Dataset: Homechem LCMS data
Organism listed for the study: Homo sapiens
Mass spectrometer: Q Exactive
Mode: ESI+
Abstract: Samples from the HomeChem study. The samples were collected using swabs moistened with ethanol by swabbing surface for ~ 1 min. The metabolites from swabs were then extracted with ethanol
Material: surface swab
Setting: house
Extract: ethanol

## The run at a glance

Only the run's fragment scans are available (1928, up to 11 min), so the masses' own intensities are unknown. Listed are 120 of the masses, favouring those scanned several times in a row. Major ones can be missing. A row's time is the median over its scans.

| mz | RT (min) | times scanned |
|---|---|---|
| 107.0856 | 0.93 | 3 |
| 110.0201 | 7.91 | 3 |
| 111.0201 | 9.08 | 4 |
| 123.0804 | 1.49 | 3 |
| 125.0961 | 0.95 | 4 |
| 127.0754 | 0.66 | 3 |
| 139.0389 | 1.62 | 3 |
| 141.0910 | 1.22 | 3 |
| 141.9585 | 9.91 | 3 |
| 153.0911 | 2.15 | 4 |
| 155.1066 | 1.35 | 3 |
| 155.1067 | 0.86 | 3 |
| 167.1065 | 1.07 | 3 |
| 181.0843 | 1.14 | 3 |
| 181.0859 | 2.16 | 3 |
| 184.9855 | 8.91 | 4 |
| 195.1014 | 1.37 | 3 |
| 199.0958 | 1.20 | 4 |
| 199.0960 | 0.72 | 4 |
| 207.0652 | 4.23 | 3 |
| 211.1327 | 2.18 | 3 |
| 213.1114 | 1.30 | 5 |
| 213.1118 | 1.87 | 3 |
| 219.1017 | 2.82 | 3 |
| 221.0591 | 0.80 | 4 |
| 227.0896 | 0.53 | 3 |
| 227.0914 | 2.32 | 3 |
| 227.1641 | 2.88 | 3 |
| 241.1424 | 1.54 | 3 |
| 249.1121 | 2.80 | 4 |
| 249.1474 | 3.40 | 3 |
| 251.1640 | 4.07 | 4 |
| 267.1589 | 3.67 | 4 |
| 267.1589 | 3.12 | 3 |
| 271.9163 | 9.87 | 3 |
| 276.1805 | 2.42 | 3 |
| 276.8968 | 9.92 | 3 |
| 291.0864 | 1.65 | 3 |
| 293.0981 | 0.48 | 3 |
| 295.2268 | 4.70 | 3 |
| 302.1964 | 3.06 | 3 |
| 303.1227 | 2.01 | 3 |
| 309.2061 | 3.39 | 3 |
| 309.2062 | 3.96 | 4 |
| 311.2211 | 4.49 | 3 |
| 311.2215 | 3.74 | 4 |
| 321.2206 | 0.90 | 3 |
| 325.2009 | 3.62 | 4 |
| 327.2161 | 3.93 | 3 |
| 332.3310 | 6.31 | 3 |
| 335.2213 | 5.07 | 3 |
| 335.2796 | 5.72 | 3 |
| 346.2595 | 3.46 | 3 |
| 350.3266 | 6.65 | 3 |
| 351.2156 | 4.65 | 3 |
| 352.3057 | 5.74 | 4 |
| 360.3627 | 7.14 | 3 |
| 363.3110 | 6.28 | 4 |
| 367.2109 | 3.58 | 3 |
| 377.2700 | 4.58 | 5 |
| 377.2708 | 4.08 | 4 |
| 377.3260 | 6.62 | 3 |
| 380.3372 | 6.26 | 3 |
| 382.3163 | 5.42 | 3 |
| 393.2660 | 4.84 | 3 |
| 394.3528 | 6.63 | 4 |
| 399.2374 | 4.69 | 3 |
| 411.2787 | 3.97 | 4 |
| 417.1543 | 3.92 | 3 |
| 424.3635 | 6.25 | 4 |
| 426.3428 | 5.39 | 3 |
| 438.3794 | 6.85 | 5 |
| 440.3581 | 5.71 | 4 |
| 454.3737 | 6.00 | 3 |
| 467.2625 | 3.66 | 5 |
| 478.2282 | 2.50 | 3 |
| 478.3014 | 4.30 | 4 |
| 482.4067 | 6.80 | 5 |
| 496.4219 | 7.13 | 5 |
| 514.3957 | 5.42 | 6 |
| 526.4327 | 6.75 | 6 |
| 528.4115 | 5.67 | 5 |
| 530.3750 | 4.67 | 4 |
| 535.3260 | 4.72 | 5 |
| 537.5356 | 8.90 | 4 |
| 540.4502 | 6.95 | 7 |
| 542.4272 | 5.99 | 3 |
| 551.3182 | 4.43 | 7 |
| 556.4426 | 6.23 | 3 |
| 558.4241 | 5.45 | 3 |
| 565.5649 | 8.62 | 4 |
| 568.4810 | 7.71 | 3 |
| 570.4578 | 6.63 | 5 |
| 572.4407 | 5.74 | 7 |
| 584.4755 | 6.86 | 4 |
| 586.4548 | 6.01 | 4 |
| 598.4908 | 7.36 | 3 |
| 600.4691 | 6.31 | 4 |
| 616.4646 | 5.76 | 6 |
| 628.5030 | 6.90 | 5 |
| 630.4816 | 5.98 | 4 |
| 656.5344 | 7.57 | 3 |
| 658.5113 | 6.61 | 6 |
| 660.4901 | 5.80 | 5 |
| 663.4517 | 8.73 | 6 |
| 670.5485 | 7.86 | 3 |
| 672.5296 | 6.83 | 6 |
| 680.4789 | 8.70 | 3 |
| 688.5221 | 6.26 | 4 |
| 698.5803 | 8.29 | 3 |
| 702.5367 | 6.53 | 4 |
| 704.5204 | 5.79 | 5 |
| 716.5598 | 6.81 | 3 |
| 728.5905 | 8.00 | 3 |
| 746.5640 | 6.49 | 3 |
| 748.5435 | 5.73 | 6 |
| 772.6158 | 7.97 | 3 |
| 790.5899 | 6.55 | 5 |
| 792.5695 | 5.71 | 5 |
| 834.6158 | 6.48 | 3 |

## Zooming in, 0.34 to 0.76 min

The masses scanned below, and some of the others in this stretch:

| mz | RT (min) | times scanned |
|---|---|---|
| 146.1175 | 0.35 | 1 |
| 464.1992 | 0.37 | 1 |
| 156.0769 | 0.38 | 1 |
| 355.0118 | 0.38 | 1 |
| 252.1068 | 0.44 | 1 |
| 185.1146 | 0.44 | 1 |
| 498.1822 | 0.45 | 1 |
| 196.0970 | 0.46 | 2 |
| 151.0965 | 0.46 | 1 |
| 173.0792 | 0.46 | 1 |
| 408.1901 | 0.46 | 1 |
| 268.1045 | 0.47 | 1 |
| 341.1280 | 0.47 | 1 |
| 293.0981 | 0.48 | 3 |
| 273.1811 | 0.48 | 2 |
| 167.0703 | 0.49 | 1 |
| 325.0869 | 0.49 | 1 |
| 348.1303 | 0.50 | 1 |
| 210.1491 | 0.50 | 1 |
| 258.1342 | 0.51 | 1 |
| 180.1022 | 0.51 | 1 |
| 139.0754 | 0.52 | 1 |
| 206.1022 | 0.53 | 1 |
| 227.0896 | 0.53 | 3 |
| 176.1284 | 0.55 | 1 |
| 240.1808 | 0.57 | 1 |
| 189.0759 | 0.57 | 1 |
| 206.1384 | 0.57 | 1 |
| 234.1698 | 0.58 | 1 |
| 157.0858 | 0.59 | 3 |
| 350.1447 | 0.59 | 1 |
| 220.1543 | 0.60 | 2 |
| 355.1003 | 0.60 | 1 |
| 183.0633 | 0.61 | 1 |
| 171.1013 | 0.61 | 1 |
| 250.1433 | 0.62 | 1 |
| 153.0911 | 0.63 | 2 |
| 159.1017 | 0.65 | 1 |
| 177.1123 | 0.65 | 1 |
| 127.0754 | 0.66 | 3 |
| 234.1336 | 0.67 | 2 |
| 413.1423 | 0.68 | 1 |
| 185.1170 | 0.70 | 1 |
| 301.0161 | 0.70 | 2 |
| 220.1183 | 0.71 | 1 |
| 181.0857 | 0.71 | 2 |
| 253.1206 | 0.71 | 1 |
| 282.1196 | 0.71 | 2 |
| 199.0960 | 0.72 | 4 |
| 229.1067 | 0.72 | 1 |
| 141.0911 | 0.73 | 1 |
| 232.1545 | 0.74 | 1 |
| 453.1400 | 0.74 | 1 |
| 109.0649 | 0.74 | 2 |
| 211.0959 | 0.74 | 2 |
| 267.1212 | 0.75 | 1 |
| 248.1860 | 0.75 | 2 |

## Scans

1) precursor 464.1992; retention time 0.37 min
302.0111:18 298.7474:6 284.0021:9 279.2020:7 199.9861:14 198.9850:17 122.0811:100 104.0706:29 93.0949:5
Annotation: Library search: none. No confident formula. By mass alone: 122.0811 C4H12NO3+, 104.0706 C4H10NO2+.

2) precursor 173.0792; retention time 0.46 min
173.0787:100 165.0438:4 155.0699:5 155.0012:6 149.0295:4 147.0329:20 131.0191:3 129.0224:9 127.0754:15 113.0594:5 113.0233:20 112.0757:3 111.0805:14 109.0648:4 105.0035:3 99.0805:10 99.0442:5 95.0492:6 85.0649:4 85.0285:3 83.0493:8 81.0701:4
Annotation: Tentative composition C6H14NaO4+. Another ion of the same compound would help confirm this.

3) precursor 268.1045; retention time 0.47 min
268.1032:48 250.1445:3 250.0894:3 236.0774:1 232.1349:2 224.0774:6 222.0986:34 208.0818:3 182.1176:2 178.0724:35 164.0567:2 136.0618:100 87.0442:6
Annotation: [M+H]+ of C10H13N5O4; best candidate, uncertain: Adenosine, Nc1ncnc2c1ncn2C1OC(CO)C(O)C1O. Likely class: Imidazopyrimidines.
Fragment ions:
268.1032 C10H14N5O4+ (precursor)
224.0774 C8H10N5O3+ loss of C2H4O
222.0986 C9H12N5O2+ loss of CH2O2
178.0724 C7H8N5O+ loss of C3H6O3
136.0618 C5H6N5+ loss of C5H8O4
87.0442 C4H7O2+ loss of C6H7N5O2
Ranked candidates for C10H13N5O4 [M+H]+:
Adenosine, Nc1ncnc2c1ncn2C1OC(CO)C(O)C1O: 0.68
other: 0.32

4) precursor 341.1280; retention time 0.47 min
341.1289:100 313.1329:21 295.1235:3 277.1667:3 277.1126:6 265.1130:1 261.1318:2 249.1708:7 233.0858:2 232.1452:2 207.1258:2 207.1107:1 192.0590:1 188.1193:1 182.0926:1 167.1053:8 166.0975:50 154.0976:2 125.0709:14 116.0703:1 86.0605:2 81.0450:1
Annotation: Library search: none. Tentative formulas, best first: C14H21N4O4S+ 0.59. If right, neutral C14H20N4O4S, [M+H]+. Under C14H21N4O4S+: fragments: 313.1329 C13H21N4O3S+, 277.1667 C14H21N4O2+, 277.1126 C13H17N4OS+, 249.1708 C13H21N4O+, 232.1452 C13H18N3O+, 166.0975 C8H12N3O+, 154.0976 C7H12N3O+, 125.0709 C6H9N2O+. Neutral losses: CO to 313.1329, CH2O2 + H2O to 277.1126.

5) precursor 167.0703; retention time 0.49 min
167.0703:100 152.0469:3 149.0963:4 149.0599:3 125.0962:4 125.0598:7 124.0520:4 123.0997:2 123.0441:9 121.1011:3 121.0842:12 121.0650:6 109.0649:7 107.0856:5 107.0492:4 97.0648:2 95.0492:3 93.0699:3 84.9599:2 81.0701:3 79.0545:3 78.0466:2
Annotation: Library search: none. No confident formula. Neutral losses: C2H2O to 125.0598, CH2O2 to 121.0650, C2H4O2 to 107.0492, C2H2O3 to 93.0699. By mass alone: 125.0598 C7H9O2+, 123.0441 C7H7O2+, 121.0650 C8H9O+, 109.0649 C7H9O+, 107.0856 C8H11+, 107.0492 C7H7O+, 97.0648 C6H9O+, 95.0492 C6H7O+, 93.0699 C7H9+, 81.0701 C6H9+, 79.0545 C6H7+.

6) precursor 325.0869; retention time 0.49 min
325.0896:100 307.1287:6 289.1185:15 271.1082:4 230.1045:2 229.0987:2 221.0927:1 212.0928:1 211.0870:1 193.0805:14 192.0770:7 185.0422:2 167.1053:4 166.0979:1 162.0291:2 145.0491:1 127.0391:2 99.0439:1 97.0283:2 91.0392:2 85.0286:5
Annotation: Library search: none. No confident formula. By mass alone: 127.0391 C6H7O3+, 99.0439 C5H7O2+, 97.0283 C5H5O2+, 91.0392 C3H7O3+, 85.0286 C4H5O2+.

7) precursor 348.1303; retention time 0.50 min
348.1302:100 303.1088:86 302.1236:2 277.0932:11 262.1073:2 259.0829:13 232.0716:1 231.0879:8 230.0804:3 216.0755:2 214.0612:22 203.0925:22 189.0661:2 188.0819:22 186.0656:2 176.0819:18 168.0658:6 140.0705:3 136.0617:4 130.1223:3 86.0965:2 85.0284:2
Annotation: Tentative composition C15H18N5O5+.
Fragment ions:
348.1302 C15H18N5O5+ (precursor)
303.1088 C14H15N4O4+ loss of CH3NO
277.0932 C12H13N4O4+ loss of C3H5NO
259.0829 C12H11N4O3+ loss of C3H7NO2
231.0879 C11H11N4O2+ loss of C4H7NO3
214.0612 C11H8N3O2+ loss of C4H10N2O3
203.0925 C10H11N4O+ loss of C5H7NO4
188.0819 C10H10N3O+ loss of C5H8N2O4
176.0819 C9H10N3O+ loss of C6H8N2O4
168.0658 C8H10NO3+ loss of C7H8N4O2
136.0617 C5H6N5+

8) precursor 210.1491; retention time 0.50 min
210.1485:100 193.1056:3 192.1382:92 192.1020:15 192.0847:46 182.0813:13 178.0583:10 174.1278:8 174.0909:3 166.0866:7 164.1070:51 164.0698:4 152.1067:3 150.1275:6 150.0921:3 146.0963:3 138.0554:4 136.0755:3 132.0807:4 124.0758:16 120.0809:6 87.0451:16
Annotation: C12H20NO2+; most likely C12H19NO2 as [M+H]+. No structure assigned.
Fragment ions:
210.1485 C12H20NO2+ (precursor)
192.1382 C12H18NO+ loss of H2O
174.1278 C12H16N+ loss of 2 H2O
166.0866 C9H12NO2+ loss of C3H8
164.1070 C10H14NO+ loss of C2H6O
150.1275 C10H16N+ loss of C2H4O2
138.0554 C7H8NO2+ loss of C5H12
132.0807 C9H10N+
124.0758 C7H10NO+ loss of C5H10O
120.0809 C8H10N+ loss of C4H10O2

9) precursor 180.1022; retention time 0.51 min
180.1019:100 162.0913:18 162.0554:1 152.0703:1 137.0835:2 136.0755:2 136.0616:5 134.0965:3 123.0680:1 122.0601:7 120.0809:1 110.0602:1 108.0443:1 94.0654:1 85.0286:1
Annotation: C10H14NO2+; most likely C10H13NO2 as [M+H]+. No structure assigned.
Fragment ions:
180.1019 C10H14NO2+ (precursor)
162.0913 C10H12NO+ loss of H2O
152.0703 C8H10NO2+ loss of C2H4
137.0835 C8H11NO+•
136.0755 C8H10NO+ loss of C2H4O
134.0965 C9H12N+ loss of CH2O2
122.0601 C7H8NO+ loss of C3H6O
110.0602 C6H8NO+ loss of C4H6O
108.0443 C6H6NO+ loss of C4H8O
85.0286 C4H5O2+ loss of C6H9N
Ranked candidates for C10H13NO2 [M+H]+:
Maltoxazine, O=C1CCC2=C1N1CCCC1OC2: 0.06
CC(O)=C1CC(=O)C2=C1CCCN2: 0.04
other: 0.90

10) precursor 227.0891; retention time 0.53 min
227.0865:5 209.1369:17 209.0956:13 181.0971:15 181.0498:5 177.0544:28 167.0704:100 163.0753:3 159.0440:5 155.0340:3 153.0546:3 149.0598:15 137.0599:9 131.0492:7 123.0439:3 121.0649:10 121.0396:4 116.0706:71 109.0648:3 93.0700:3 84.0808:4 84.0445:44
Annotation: Tentative composition C9H16NaO5+. A better scan would help confirm this. Much of the strong signal is not assigned to this ion.

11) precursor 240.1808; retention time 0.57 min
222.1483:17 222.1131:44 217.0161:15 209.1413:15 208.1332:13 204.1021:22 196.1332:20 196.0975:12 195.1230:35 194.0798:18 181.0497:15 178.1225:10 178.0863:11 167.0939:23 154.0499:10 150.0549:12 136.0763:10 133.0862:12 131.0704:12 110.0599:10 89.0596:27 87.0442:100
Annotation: The ion is C10H26NO5+. A better scan would help confirm this.

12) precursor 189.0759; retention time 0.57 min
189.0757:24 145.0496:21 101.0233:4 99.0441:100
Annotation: Tentative composition C8H13O5+.
Fragment ions:
189.0757 C8H13O5+ (precursor)
145.0496 C6H9O4+ loss of C2H4O
101.0233 C4H5O3+ loss of C4H8O2
99.0441 C5H7O2+ loss of C3H6O3

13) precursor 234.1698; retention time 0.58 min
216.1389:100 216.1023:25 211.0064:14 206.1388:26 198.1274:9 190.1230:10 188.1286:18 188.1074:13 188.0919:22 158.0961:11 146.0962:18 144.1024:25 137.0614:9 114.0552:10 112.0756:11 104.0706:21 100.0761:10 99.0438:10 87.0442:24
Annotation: The ion is C11H24NO4+. A better scan would help confirm this.

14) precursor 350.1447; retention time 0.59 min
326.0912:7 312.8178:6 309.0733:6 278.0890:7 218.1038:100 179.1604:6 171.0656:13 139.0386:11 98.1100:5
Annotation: The ion is C14H24NO9+. Another ion of the same compound would help confirm this.

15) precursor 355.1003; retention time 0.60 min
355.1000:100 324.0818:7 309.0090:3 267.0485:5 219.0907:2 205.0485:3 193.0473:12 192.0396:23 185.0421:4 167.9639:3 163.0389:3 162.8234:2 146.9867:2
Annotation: [M+Na]+ of C14H20O9; a weak lead is Leonuriside A, COc1cc(O)cc(OC)c1OC1OC(CO)C(O)C(O)C1O or something close to it. Likely class: Organooxygen compounds.
Fragment ions:
355.1000 C14H20NaO9+ (precursor)
324.0818 C13H17NaO8+•
267.0485 C10H12NaO7+ loss of C4H8O2
205.0485 C11H9O4+
193.0473 C8H10NaO4+ loss of C6H10O5
192.0396 C8H9NaO4+•
185.0421 C6H10NaO5+ loss of C8H10O4
163.0389 C9H7O3+
Ranked candidates for C14H20O9 [M+Na]+:
Leonuriside A, COc1cc(O)cc(OC)c1OC1OC(CO)C(O)C(O)C1O: 0.32
Koaburaside, COc1cc(OC2OC(CO)C(O)C(O)C2O)cc(OC)c1O: 0.16
other: 0.52

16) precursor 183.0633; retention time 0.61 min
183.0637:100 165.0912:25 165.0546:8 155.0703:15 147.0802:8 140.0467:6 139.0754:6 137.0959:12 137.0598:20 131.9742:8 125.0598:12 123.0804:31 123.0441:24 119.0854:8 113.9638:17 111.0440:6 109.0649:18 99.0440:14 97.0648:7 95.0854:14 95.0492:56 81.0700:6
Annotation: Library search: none. No confident formula. By mass alone: 155.0703 C8H11O3+, 125.0598 C7H9O2+, 123.0804 C8H11O+, 123.0441 C7H7O2+, 111.0440 C6H7O2+, 109.0649 C7H9O+, 99.0440 C5H7O2+, 97.0648 C6H9O+, 95.0854 C7H11+, 95.0492 C6H7O+, 81.0700 C6H9+.

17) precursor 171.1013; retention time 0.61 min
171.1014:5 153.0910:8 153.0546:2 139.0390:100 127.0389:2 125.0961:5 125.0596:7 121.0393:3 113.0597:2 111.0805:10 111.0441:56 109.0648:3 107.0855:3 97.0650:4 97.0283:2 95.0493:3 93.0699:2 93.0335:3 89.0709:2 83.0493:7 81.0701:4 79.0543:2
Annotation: C9H15O3+; most likely C9H14O3 as [M+H]+. No structure assigned. Much of the strong signal is not assigned to this ion.

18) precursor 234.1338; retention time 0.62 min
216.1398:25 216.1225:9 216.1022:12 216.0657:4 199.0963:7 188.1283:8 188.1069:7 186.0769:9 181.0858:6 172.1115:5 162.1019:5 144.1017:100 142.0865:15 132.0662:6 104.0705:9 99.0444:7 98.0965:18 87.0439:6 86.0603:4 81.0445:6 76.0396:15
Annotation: C10H20NO5+; most likely C10H19NO5 as [M+H]+. No structure assigned. Likely class: Carboxylic acids and derivatives. A better scan would help confirm this.
Fragment ions:
216.1225 C10H18NO4+ loss of H2O
199.0963 C10H15O4+ loss of H2O + NH3
188.1283 C9H18NO3+ loss of CH2O2
186.0769 C8H12NO4+
181.0858 C10H13O3+ loss of 2 H2O + NH3
144.1017 C7H14NO2+ loss of C3H6O3
142.0865 C7H12NO2+ loss of C3H8O3
132.0662 C5H10NO3+ loss of C5H10O2
104.0705 C4H10NO2+ loss of C6H10O3
99.0444 C5H7O2+ loss of C5H13NO3
98.0965 C6H12N+ loss of C4H8O5
87.0439 C4H7O2+ loss of C6H13NO3
86.0603 C4H8NO+ loss of C6H12O4
76.0396 C2H6NO2+ loss of C8H14O3
Ranked candidates for C10H19NO5 [M+H]+:
CC(C)CC(NC(C(=O)O)C(C)O)C(=O)O: 0.19
other: 0.81

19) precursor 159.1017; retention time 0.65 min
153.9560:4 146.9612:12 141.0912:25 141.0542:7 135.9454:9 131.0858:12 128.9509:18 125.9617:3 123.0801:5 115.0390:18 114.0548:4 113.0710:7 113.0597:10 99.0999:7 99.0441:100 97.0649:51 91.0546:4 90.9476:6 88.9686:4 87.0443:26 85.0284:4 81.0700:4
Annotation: C8H15O3+; most likely C8H14O3 as [M+H]+. No structure assigned.
Fragment ions:
141.0912 C8H13O2+ loss of H2O
123.0801 C8H11O+ loss of 2 H2O
115.0390 C5H7O3+ loss of C3H8
113.0597 C6H9O2+ loss of C2H6O
99.0441 C5H7O2+ loss of C3H8O
97.0649 C6H9O+ loss of C2H6O2
91.0546 C7H7+
87.0443 C4H7O2+ loss of C4H8O
81.0700 C6H9+ loss of C2H6O3

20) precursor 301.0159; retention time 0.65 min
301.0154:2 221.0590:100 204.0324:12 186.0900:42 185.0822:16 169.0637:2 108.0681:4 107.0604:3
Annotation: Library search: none. Tentative formulas, best first: C10H10ClN4O3S+ 0.29. Neutral losses: SO3 to 221.0590.

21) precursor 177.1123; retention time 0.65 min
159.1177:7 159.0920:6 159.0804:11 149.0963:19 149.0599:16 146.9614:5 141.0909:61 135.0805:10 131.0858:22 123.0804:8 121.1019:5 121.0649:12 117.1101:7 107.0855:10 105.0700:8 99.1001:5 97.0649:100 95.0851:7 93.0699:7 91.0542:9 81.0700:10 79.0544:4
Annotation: C8H17O4+; most likely C8H16O4 as [M+H]+. No structure assigned.
Fragment ions:
141.0909 C8H13O2+ loss of 2 H2O
123.0804 C8H11O+ loss of 3 H2O
105.0700 C8H9+
97.0649 C6H9O+
95.0851 C7H11+
93.0699 C7H9+
91.0542 C7H7+
81.0700 C6H9+
79.0544 C6H7+

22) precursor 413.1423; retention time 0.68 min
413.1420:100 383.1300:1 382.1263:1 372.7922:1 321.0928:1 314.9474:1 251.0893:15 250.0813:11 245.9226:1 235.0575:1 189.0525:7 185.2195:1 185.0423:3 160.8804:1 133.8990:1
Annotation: [M+Na]+ of C17H26O10; a weak lead is COc1cc(CC(O)CO)cc(OC)c1OC1OC(CO)C(O)C(O)C1O or something close to it.
Fragment ions:
413.1420 C17H26NaO10+ (precursor)
383.1300 C16H24NaO9+ loss of CH2O
251.0893 C11H16NaO5+ loss of C6H10O5
250.0813 C11H15NaO5+•
189.0525 C9H10NaO3+
185.0423 C6H10NaO5+

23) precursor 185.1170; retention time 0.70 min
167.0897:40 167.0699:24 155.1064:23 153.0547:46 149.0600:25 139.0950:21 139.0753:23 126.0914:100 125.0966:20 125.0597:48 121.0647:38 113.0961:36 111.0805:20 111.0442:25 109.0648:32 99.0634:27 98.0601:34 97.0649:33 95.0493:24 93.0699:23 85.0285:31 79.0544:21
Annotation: C10H17O3+; most likely C10H16O3 as [M+H]+. No structure assigned. A better scan would help confirm this.
Fragment ions:
155.1064 C9H15O2+ loss of CH2O
139.0753 C8H11O2+ loss of C2H6O
125.0966 C8H13O+ loss of C2H4O2
125.0597 C7H9O2+ loss of C3H8O
121.0647 C8H9O+
113.0961 C7H13O+ loss of C3H4O2
111.0805 C7H11O+ loss of C3H6O2
111.0442 C6H7O2+ loss of C4H10O
109.0648 C7H9O+ loss of C3H8O2
97.0649 C6H9O+ loss of C4H8O2
95.0493 C6H7O+ loss of C4H10O2
93.0699 C7H9+ loss of C3H8O3
85.0285 C4H5O2+ loss of C6H12O
79.0544 C6H7+ loss of C4H10O3

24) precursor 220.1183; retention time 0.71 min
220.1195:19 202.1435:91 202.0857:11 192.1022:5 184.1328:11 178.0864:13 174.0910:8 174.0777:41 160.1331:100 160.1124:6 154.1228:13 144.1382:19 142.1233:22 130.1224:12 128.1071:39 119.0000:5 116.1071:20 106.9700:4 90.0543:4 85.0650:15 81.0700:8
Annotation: C9H18NO5+; most likely C9H17NO5 as [M+H]+. No structure assigned. A better scan would help confirm this.
Fragment ions:
220.1195 C9H18NO5+ (precursor)
142.1233 C8H16NO+ loss of CH2O4
130.1224 C7H16NO+ loss of C2H2O4
128.1071 C7H14NO+ loss of C2H4O4
116.1071 C6H14NO+ loss of C3H4O4
90.0543 C3H8NO2+ loss of C6H10O3
85.0650 C5H9O+ loss of C4H9NO4
81.0700 C6H9+ loss of C3H9NO5
Ranked candidates for C9H17NO5 [M+H]+:
4-amino-2-hydroxy-2-(2-methylpropyl)pentanedioic acid, CC(C)CC(O)(CC(N)C(=O)O)C(=O)O: 0.12
other: 0.88

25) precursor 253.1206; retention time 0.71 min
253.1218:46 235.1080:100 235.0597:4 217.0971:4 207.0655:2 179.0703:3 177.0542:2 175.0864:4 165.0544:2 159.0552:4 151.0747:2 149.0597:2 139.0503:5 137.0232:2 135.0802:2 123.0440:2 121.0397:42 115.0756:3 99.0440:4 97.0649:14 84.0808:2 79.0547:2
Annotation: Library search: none. No confident formula. By mass alone: 97.0649 C6H9O+.

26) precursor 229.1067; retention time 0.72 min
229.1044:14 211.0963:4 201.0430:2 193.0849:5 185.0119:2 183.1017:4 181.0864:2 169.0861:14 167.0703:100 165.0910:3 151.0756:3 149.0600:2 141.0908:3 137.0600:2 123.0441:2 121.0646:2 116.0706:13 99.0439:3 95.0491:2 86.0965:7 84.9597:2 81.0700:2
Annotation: C11H17O5+; most likely C11H16O5 as [M+H]+. No structure assigned. A better scan would help confirm this.
Fragment ions:
229.1044 C11H17O5+ (precursor)
193.0849 C11H13O3+ loss of 2 H2O
183.1017 C10H15O3+ loss of CH2O2
169.0861 C9H13O3+ loss of C2H4O2
167.0703 C9H11O3+ loss of C2H6O2
Ranked candidates for C11H16O5 [M+H]+:
3-(4-hydroxy-3,5-dimethoxyphenyl)propane-1,2-diol, COc1cc(CC(O)CO)cc(OC)c1O: 0.36
chlamydospordiol, COc1cc(=O)oc(C(C)C(C)O)c1CO: 0.03
other: 0.61

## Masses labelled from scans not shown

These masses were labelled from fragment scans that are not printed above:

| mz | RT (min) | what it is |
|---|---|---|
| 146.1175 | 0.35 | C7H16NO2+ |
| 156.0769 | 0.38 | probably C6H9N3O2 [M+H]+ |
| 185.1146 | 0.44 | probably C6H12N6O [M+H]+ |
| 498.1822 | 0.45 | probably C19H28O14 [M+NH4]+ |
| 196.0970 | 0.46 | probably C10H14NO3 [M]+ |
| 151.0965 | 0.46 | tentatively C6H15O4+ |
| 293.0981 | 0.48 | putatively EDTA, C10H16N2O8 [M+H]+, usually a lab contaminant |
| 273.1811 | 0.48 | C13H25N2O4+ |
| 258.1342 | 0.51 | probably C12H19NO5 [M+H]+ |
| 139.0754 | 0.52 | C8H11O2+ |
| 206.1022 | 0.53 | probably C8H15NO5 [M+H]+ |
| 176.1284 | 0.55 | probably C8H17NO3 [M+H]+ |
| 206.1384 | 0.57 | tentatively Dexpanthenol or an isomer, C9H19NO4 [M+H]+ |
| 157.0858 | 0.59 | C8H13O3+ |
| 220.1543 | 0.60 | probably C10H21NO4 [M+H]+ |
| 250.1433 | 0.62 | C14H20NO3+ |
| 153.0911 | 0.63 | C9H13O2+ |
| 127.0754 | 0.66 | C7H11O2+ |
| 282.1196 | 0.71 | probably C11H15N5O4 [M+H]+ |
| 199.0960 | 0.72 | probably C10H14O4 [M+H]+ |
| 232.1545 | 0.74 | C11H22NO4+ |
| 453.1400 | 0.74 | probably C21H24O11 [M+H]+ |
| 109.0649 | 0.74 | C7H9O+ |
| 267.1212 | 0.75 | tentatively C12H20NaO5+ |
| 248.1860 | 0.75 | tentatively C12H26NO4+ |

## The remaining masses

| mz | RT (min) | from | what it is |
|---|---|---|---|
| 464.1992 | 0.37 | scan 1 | unknown |
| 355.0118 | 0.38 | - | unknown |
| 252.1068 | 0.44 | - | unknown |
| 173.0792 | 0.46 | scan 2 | tentatively C6H14NaO4+ |
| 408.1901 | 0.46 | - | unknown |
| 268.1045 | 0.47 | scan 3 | tentatively Adenosine, C10H13N5O4 [M+H]+ |
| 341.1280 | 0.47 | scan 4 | unknown |
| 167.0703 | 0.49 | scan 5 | unknown |
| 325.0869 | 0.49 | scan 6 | unknown |
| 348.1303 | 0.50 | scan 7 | tentatively C15H18N5O5+ |
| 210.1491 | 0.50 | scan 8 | probably C12H19NO2 [M+H]+ |
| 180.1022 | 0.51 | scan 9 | probably C10H13NO2 [M+H]+ |
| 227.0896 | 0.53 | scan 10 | tentatively C9H16NaO5+ (the spectrum may be mixed) |
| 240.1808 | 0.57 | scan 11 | probably C10H26NO5+ |
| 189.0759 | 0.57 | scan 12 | tentatively C8H13O5+ |
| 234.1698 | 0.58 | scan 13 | probably C11H24NO4+ |
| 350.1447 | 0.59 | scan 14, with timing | probably [M+NH4]+ of the molecule that gives 355.1003 (tentatively Leonuriside A or an isomer) |
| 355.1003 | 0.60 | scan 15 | tentatively Leonuriside A or an isomer, C14H20O9 [M+Na]+ |
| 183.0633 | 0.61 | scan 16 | unknown |
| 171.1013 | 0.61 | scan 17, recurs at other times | probably C9H14O3 [M+H]+ (the spectrum may be mixed) (perhaps background, or a peak's tail) |
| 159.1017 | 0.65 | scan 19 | probably C8H14O3 [M+H]+ |
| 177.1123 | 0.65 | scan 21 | probably C8H16O4 [M+H]+ |
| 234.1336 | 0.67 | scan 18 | probably C10H19NO5 [M+H]+ |
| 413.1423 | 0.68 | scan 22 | tentatively COc1cc(CC(O)CO)cc(OC)c1OC1OC(CO)C(O)C(O)C1O or an isomer, C17H26O10 [M+Na]+ |
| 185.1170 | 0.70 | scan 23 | probably C10H16O3 [M+H]+ |
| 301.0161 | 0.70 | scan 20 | unknown |
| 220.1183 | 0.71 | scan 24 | probably C9H17NO5 [M+H]+ |
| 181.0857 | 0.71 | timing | probably [M+H-H2O]+ of the molecule that gives 199.0960 (C10H14O4) |
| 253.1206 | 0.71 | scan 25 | unknown |
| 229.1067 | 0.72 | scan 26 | probably C11H16O5 [M+H]+ |
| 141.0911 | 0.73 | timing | probably [M+H-2H2O]+ of the molecule that gives 177.1123 (C8H16O4) |
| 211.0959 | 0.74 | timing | probably [M+H-H2O]+ of the molecule that gives 229.1067 (C11H16O5) |

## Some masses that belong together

- At 0.60 min, 2 masses probably come from one molecule, tentatively Leonuriside A or an isomer (C14H20O9): 355.1003 [M+Na]+ and 350.1447 [M+NH4]+.
- At 0.65 min, 2 masses probably come from one molecule, C8H16O4: 177.1123 [M+H]+ and 141.0911 [M+H-2H2O]+.
- At 0.72 min, 2 masses probably come from one molecule, C10H14O4: 199.0960 [M+H]+ and 181.0857 [M+H-H2O]+.
- At 0.72 min, 2 masses probably come from one molecule, C11H16O5: 229.1067 [M+H]+ and 211.0959 [M+H-H2O]+.